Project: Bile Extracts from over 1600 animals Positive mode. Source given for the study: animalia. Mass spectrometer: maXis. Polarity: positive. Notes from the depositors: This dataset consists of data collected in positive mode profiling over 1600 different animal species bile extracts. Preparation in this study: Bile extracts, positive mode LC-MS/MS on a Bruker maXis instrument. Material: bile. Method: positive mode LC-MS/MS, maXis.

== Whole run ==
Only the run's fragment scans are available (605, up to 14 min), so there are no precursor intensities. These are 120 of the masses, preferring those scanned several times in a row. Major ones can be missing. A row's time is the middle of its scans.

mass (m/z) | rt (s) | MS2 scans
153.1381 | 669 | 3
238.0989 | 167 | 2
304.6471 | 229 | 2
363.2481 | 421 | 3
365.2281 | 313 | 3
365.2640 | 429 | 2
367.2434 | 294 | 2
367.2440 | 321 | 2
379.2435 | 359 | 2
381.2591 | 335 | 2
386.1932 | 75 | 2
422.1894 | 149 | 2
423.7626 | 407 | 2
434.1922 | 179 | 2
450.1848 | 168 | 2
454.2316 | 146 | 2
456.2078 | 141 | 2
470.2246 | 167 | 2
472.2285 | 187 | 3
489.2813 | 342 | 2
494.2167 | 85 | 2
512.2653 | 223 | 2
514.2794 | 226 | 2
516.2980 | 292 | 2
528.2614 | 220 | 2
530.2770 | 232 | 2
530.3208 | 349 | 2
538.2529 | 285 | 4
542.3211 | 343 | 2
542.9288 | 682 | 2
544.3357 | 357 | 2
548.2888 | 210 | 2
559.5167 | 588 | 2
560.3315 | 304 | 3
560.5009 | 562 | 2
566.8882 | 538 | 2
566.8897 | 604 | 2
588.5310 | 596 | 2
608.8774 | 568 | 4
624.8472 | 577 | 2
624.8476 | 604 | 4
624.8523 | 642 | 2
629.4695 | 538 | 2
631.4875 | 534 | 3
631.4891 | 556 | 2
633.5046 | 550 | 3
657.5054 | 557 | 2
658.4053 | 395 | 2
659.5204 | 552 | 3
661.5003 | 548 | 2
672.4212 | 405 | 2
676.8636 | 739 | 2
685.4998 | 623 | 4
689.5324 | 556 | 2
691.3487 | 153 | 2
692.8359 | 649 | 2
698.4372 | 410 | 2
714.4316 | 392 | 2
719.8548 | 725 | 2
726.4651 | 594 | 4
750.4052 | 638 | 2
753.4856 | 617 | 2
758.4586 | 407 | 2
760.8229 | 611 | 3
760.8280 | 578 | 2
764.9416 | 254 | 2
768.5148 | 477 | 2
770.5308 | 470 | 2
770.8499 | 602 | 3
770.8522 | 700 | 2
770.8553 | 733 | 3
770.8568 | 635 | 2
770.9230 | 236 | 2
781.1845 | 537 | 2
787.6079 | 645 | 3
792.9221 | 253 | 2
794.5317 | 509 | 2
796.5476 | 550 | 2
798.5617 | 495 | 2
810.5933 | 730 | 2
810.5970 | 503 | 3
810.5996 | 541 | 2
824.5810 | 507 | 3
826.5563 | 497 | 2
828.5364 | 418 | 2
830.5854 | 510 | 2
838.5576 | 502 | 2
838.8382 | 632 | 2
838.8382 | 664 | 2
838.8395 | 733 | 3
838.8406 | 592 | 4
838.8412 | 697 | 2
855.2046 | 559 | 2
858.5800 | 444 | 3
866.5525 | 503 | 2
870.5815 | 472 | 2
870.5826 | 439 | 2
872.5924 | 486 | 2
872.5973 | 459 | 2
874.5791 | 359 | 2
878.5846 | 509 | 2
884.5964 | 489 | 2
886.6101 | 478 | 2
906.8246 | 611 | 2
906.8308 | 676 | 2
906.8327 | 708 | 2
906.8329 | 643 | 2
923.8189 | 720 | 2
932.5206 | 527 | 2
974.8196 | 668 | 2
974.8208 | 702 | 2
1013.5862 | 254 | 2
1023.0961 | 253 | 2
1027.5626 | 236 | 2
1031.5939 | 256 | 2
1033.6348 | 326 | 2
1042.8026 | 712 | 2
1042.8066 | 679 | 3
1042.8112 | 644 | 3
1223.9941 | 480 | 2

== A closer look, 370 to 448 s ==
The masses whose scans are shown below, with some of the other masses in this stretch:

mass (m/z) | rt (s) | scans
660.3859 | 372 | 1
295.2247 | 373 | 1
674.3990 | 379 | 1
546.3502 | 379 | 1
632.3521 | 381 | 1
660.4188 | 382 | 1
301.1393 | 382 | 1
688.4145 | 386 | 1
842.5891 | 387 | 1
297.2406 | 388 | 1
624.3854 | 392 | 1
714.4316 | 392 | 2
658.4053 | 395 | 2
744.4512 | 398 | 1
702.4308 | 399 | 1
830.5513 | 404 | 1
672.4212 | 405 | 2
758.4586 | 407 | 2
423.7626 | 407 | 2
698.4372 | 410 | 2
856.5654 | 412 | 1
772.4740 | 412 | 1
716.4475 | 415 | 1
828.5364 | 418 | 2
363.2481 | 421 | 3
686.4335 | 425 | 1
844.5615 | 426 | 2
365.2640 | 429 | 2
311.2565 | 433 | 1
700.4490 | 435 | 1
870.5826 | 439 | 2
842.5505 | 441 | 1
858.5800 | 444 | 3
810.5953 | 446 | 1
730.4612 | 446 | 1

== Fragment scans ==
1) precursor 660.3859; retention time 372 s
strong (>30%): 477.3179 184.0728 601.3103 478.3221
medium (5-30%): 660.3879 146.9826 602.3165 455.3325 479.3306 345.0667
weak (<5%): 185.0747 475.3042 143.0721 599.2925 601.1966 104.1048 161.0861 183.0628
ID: Ion formula probably C31H60NNaO10P+.
Peak formulas, by exact mass:
  601.3103 = C28H51NaO10P+ (loss of C3H9N)
  660.3879 = C31H60NNaO10P+ precursor

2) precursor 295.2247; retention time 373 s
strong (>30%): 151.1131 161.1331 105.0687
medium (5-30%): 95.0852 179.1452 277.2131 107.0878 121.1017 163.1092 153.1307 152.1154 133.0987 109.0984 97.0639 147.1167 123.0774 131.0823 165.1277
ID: C18H31O3+; most likely C18H30O3 as [M+H]+. No structure assigned.
Peak formulas, by exact mass:
  95.0852 = C7H11+
  97.0639 = C6H9O+
  105.0687 = C8H9+
  121.1017 = C9H13+
  147.1167 = C11H15+
  151.1131 = C10H15O+
  161.1331 = C12H17+
  165.1277 = C11H17O+
  277.2131 = C18H29O2+ (loss of H2O)

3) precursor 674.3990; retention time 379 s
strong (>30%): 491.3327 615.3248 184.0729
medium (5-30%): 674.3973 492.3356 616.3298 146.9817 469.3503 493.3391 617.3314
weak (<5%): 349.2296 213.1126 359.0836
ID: A weak lead: PC 24:1;O2, C32H62NO10P, [M+Na]+.
Peak formulas, by exact mass:
  146.9817 = C2H5NaO4P+
  615.3248 = C29H53NaO10P+ (loss of C3H9N)
  674.3973 = C32H62NNaO10P+ precursor

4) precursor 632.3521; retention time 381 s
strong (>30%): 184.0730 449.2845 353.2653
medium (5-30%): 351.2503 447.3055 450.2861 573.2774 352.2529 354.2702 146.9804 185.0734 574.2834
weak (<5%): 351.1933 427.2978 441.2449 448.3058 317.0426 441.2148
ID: Ion formula probably C29H56NNaO10P+.
Peak formulas, by exact mass:
  146.9804 = C2H5NaO4P+
  573.2774 = C26H47NaO10P+ (loss of C3H9N)

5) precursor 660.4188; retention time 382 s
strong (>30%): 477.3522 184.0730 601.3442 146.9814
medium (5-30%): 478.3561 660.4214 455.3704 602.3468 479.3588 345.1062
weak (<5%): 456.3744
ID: A weak lead: PC 24:0;O, C32H64NO9P, [M+Na]+.
Peak formulas, by exact mass:
  146.9814 = C2H5NaO4P+
  601.3442 = C29H55NaO9P+ (loss of C3H9N)
  660.4214 = C32H64NNaO9P+ precursor

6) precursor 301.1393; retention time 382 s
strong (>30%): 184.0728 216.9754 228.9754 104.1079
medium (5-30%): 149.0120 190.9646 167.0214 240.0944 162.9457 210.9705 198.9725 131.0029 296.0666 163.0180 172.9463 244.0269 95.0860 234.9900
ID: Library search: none. No formula scored well. Small ions: 104.1079 C5H14NO+, 95.0860 C7H11+. Commonly read as 104.1079 (choline), though other structures fit.

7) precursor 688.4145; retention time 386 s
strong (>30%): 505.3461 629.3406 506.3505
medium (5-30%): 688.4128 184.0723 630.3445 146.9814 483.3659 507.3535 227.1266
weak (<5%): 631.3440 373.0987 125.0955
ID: A weak lead: PC 25:1;O2, C33H64NO10P, [M+Na]+.
Peak formulas, by exact mass:
  146.9814 = C2H5NaO4P+
  629.3406 = C30H55NaO10P+ (loss of C3H9N)
  688.4128 = C33H64NNaO10P+ precursor

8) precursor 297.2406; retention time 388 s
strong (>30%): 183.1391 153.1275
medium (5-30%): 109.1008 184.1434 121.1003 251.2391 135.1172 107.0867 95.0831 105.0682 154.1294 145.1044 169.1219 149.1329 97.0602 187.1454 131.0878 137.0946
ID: C18H33O3+; most likely C18H32O3 as [M+H]+. No structure assigned.
Peak formulas, by exact mass:
  105.0682 = C8H9+
  107.0867 = C8H11+
  109.1008 = C8H13+
  121.1003 = C9H13+
  135.1172 = C10H15+
  137.0946 = C9H13O+
  149.1329 = C11H17+
  153.1275 = C10H17O+
  169.1219 = C10H17O2+
  183.1391 = C11H19O2+
  251.2391 = C17H31O+ (loss of CH2O2)

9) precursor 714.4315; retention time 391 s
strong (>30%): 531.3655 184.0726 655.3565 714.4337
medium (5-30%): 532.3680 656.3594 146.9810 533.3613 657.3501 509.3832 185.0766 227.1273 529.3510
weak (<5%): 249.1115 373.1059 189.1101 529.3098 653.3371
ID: Ion formula probably C35H66NNaO10P+.
Peak formulas, by exact mass:
  146.9810 = C2H5NaO4P+
  655.3565 = C32H57NaO10P+ (loss of C3H9N)
  714.4337 = C35H66NNaO10P+ precursor

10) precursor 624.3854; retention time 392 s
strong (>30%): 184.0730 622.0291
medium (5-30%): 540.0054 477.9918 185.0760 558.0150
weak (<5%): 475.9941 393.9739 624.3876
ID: A weak lead: PC 22:1;O2, C30H58NO10P, [M+H]+.

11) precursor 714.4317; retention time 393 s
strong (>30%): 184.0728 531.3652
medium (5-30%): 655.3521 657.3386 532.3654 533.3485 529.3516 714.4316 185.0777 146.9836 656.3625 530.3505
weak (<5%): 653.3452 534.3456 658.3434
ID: Ion formula probably C35H66NNaO10P+.
Peak formulas, by exact mass:
  146.9836 = C4H4O4P+
  655.3521 = C32H57NaO10P+ (loss of C3H9N)
  714.4316 = C35H66NNaO10P+ precursor

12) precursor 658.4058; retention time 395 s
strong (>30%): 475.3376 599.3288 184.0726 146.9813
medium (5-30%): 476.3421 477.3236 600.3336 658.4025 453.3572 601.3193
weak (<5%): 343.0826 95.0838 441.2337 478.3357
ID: A weak lead: PC 24:1;O, C32H62NO9P, [M+Na]+.
Peak formulas, by exact mass:
  146.9813 = C2H5NaO4P+
  599.3288 = C29H53NaO9P+ (loss of C3H9N)
  658.4025 = C32H62NNaO9P+ precursor

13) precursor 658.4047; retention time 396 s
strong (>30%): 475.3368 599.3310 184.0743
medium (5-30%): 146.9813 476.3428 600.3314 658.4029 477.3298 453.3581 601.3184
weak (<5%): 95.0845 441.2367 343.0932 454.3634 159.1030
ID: A weak lead: PC 24:1;O, C32H62NO9P, [M+Na]+.
Peak formulas, by exact mass:
  146.9813 = C2H5NaO4P+
  599.3310 = C29H53NaO9P+ (loss of C3H9N)
  658.4029 = C32H62NNaO9P+ precursor

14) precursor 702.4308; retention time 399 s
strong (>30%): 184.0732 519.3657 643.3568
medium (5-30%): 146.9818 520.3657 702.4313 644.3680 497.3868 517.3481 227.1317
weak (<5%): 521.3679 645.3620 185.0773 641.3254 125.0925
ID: Composition C34H66NNaO10P+; not identified further.
Peak formulas, by exact mass:
  146.9818 = C2H5NaO4P+
  643.3568 = C31H57NaO10P+ (loss of C3H9N)
  702.4313 = C34H66NNaO10P+ precursor

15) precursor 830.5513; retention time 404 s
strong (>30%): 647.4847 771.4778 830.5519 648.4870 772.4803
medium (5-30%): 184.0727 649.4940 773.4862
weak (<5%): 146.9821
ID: Likely the lipid PC 34:1;O3 (C42H82NO11P, [M+Na]+).
Peak formulas, by exact mass:
  771.4778 = C39H73NaO11P+ (loss of C3H9N)
  830.5519 = C42H82NNaO11P+ precursor

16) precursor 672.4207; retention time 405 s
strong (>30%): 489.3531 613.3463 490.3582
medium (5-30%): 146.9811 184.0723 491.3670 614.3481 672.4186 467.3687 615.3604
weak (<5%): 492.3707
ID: Lipid PC 25:1;O (C33H64NO9P, [M+Na]+); chains and positions are not fixed.
Peak formulas, by exact mass:
  146.9811 = C2H5NaO4P+
  613.3463 = C30H55NaO9P+ (loss of C3H9N)
  615.3604 = C30H57NaO9P+ (loss of C3H7N)
  672.4186 = C33H64NNaO9P+ precursor

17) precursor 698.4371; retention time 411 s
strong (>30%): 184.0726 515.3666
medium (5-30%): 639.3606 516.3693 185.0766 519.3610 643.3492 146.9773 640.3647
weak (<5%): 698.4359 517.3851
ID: Composition C35H66NNaO9P+; not identified further.
Peak formulas, by exact mass:
  639.3606 = C32H57NaO9P+ (loss of C3H9N)
  698.4359 = C35H66NNaO9P+ precursor

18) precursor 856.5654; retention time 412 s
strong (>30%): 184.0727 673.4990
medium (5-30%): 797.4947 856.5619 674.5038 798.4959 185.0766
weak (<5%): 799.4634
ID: Ion formula probably C44H84NNaO11P+.
Peak formulas, by exact mass:
  797.4947 = C41H75NaO11P+ (loss of C3H9N)
  856.5619 = C44H84NNaO11P+ precursor

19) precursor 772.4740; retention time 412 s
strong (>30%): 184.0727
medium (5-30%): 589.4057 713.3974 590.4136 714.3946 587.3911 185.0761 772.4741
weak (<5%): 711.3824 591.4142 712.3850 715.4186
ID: Ion formula probably C40H71NO11P+.
Peak formulas, by exact mass:
  713.3974 = C37H62O11P+ (loss of C3H9N)
  714.3946 = C36H61NO11P+ (loss of C4H10)
  772.4741 = C40H71NO11P+ precursor

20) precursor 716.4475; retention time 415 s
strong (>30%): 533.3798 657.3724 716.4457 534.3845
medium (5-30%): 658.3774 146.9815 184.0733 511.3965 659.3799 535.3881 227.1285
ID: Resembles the [M+Na]+ spectrum of PC 21:1;O2 (m/z 632.3534); the precursor differs by +C6H12. Ion C35H68NNaO10P+, neutral C35H68NO10P. Likely change: C6H12 more (longer chain). The scaffold is a hypothesis.
Peak formulas, by exact mass:
  146.9815 = C2H5NaO4P+
  657.3724 = C32H59NaO10P+ (loss of C3H9N)
  716.4457 = C35H68NNaO10P+ precursor

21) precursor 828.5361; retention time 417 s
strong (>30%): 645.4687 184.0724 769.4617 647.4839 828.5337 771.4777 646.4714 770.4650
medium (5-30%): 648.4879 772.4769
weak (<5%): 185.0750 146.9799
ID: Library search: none. No formula scored well. Neutral losses: C4H8 to 772.4769, C3H9N to 769.4617.

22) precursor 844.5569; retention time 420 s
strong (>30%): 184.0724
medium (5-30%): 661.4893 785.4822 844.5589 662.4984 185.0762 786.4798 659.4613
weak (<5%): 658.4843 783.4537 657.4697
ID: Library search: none. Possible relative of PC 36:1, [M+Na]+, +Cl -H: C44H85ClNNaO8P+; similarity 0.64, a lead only. No formula scored well. Neutral losses: C3H9N to 785.4822.

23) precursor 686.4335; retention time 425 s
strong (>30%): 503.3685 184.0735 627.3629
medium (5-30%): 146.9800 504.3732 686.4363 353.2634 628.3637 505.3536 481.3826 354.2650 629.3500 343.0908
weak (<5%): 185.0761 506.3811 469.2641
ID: A weak lead: PC 26:1;O, C34H66NO9P, [M+Na]+.
Peak formulas, by exact mass:
  627.3629 = C31H57NaO9P+ (loss of C3H9N)
  686.4363 = C34H66NNaO9P+ precursor

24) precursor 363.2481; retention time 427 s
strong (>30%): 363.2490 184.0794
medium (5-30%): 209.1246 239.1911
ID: Ion formula probably C20H36NaO4+. This scan alone may not settle the call.

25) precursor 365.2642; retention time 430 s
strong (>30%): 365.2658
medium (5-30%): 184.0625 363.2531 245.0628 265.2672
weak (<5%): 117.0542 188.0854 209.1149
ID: Ion formula probably C22H37O4+. This scan alone may not settle the call.

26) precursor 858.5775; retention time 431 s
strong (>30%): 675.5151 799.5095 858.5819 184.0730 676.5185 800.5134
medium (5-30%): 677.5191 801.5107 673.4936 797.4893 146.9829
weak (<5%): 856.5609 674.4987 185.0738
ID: Ion formula probably C46H85NO11P+. This scan alone may not settle the call.
Peak formulas, by exact mass:
  146.9829 = C4H4O4P+
  799.5095 = C43H76O11P+ (loss of C3H9N)
  858.5819 = C46H85NO11P+ precursor

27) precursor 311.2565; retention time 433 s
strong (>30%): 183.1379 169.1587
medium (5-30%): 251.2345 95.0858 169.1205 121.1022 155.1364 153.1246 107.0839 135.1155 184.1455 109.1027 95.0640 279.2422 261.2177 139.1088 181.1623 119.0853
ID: Ion formula probably C19H35O3+.
Chance of each structure for C19H34O3 [M+H]+:
  S-Methoprene, COC(C)(C)CCCC(C)CC=CC(C)=CC(=O)OC(C)C: 0.07
  not listed: 0.93
Peak formulas, by exact mass:
  95.0858 = C7H11+
  107.0839 = C8H11+
  109.1027 = C8H13+
  119.0853 = C9H11+
  121.1022 = C9H13+
  135.1155 = C10H15+
  169.1205 = C10H17O2+
  169.1587 = C11H21O+
  183.1379 = C11H19O2+
  251.2345 = C17H31O+ (loss of C2H4O2)

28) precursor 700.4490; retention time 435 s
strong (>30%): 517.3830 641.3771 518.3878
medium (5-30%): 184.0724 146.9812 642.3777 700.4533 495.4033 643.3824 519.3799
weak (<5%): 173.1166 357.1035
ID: C35H68NNaO9P+; most likely C35H68NO9P as [M+Na]+. No structure assigned.
Peak formulas, by exact mass:
  146.9812 = C2H5NaO4P+
  641.3771 = C32H59NaO9P+ (loss of C3H9N)
  700.4533 = C35H68NNaO9P+ precursor

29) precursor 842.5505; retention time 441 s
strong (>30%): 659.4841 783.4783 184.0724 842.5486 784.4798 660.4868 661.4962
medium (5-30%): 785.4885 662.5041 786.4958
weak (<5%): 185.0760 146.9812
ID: Ion formula probably C43H82NNaO11P+.
Chance of each structure for C43H82NO11P [M+Na]+:
  CCCCCCCCCCCCCCC(=O)OCC(COP(=O)([O-])OCC[N+](C)(C)C)OC(=O)CCCCCCC1C(O)CC(O)C1C=CC(O)CCCCC: 0.08
  CCCCCCCCCCCCCCC(=O)OC(COC(=O)CCCCCCC1C(O)CC(O)C1C=CC(O)CCCCC)COP(=O)([O-])OCC[N+](C)(C)C: 0.05
  not listed: 0.87
Peak formulas, by exact mass:
  783.4783 = C40H73NaO11P+ (loss of C3H9N)
  785.4885 = C40H75NaO11P+ (loss of C3H7N)
  842.5486 = C43H82NNaO11P+ precursor

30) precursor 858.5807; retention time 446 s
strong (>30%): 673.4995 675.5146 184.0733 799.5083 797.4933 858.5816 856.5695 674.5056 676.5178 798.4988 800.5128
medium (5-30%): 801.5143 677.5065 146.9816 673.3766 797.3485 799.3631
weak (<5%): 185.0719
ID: Ion formula probably C48H84NNaO8P+. The selected precursor is its M+2 isotope peak.

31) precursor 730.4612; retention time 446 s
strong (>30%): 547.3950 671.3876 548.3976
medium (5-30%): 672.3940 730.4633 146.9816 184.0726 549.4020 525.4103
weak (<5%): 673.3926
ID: A weak lead: PC 28:1;O2, C36H70NO10P, [M+Na]+.
Peak formulas, by exact mass:
  146.9816 = C2H5NaO4P+
  671.3876 = C33H61NaO10P+ (loss of C3H9N)
  730.4633 = C36H70NNaO10P+ precursor

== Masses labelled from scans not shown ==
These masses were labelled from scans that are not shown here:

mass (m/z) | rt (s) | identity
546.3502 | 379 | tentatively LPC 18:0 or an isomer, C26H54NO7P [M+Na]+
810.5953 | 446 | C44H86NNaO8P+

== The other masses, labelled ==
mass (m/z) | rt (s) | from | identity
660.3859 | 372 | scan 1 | tentatively C31H60NNaO10P+
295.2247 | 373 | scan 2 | probably C18H30O3 [M+H]+
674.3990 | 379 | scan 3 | tentatively PC 24:1;O2, C32H62NO10P [M+Na]+
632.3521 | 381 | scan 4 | tentatively C29H56NNaO10P+
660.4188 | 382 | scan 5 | tentatively PC 24:0;O, C32H64NO9P [M+Na]+
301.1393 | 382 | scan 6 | unlabelled
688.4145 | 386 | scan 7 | tentatively PC 25:1;O2, C33H64NO10P [M+Na]+
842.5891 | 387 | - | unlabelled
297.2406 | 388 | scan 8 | probably C18H32O3 [M+H]+
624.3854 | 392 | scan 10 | tentatively PC 22:1;O2, C30H58NO10P [M+H]+
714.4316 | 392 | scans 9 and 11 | tentatively C35H66NNaO10P+
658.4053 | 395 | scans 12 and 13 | tentatively PC 24:1;O, C32H62NO9P [M+Na]+
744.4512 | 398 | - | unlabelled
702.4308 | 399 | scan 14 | C34H66NNaO10P+
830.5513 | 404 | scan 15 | likely PC 34:1;O3, C42H82NO11P [M+Na]+
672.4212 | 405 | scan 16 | PC 25:1;O, C33H64NO9P [M+Na]+
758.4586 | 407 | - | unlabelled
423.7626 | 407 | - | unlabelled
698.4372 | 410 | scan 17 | C35H66NNaO9P+
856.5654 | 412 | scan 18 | tentatively C44H84NNaO11P+
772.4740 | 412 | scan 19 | tentatively C40H71NO11P+
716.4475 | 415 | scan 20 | probably C35H68NO10P [M+Na]+
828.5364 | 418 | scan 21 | unlabelled
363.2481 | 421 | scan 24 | tentatively C20H36NaO4+
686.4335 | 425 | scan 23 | tentatively PC 26:1;O, C34H66NO9P [M+Na]+
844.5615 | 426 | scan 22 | unlabelled
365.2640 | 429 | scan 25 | tentatively C22H37O4+
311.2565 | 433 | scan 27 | tentatively C19H35O3+
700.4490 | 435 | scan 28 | probably C35H68NO9P [M+Na]+
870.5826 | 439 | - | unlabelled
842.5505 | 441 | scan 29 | tentatively C43H82NNaO11P+
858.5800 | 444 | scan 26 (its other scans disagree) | tentatively C46H85NO11P+
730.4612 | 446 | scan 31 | tentatively PC 28:1;O2, C36H70NO10P [M+Na]+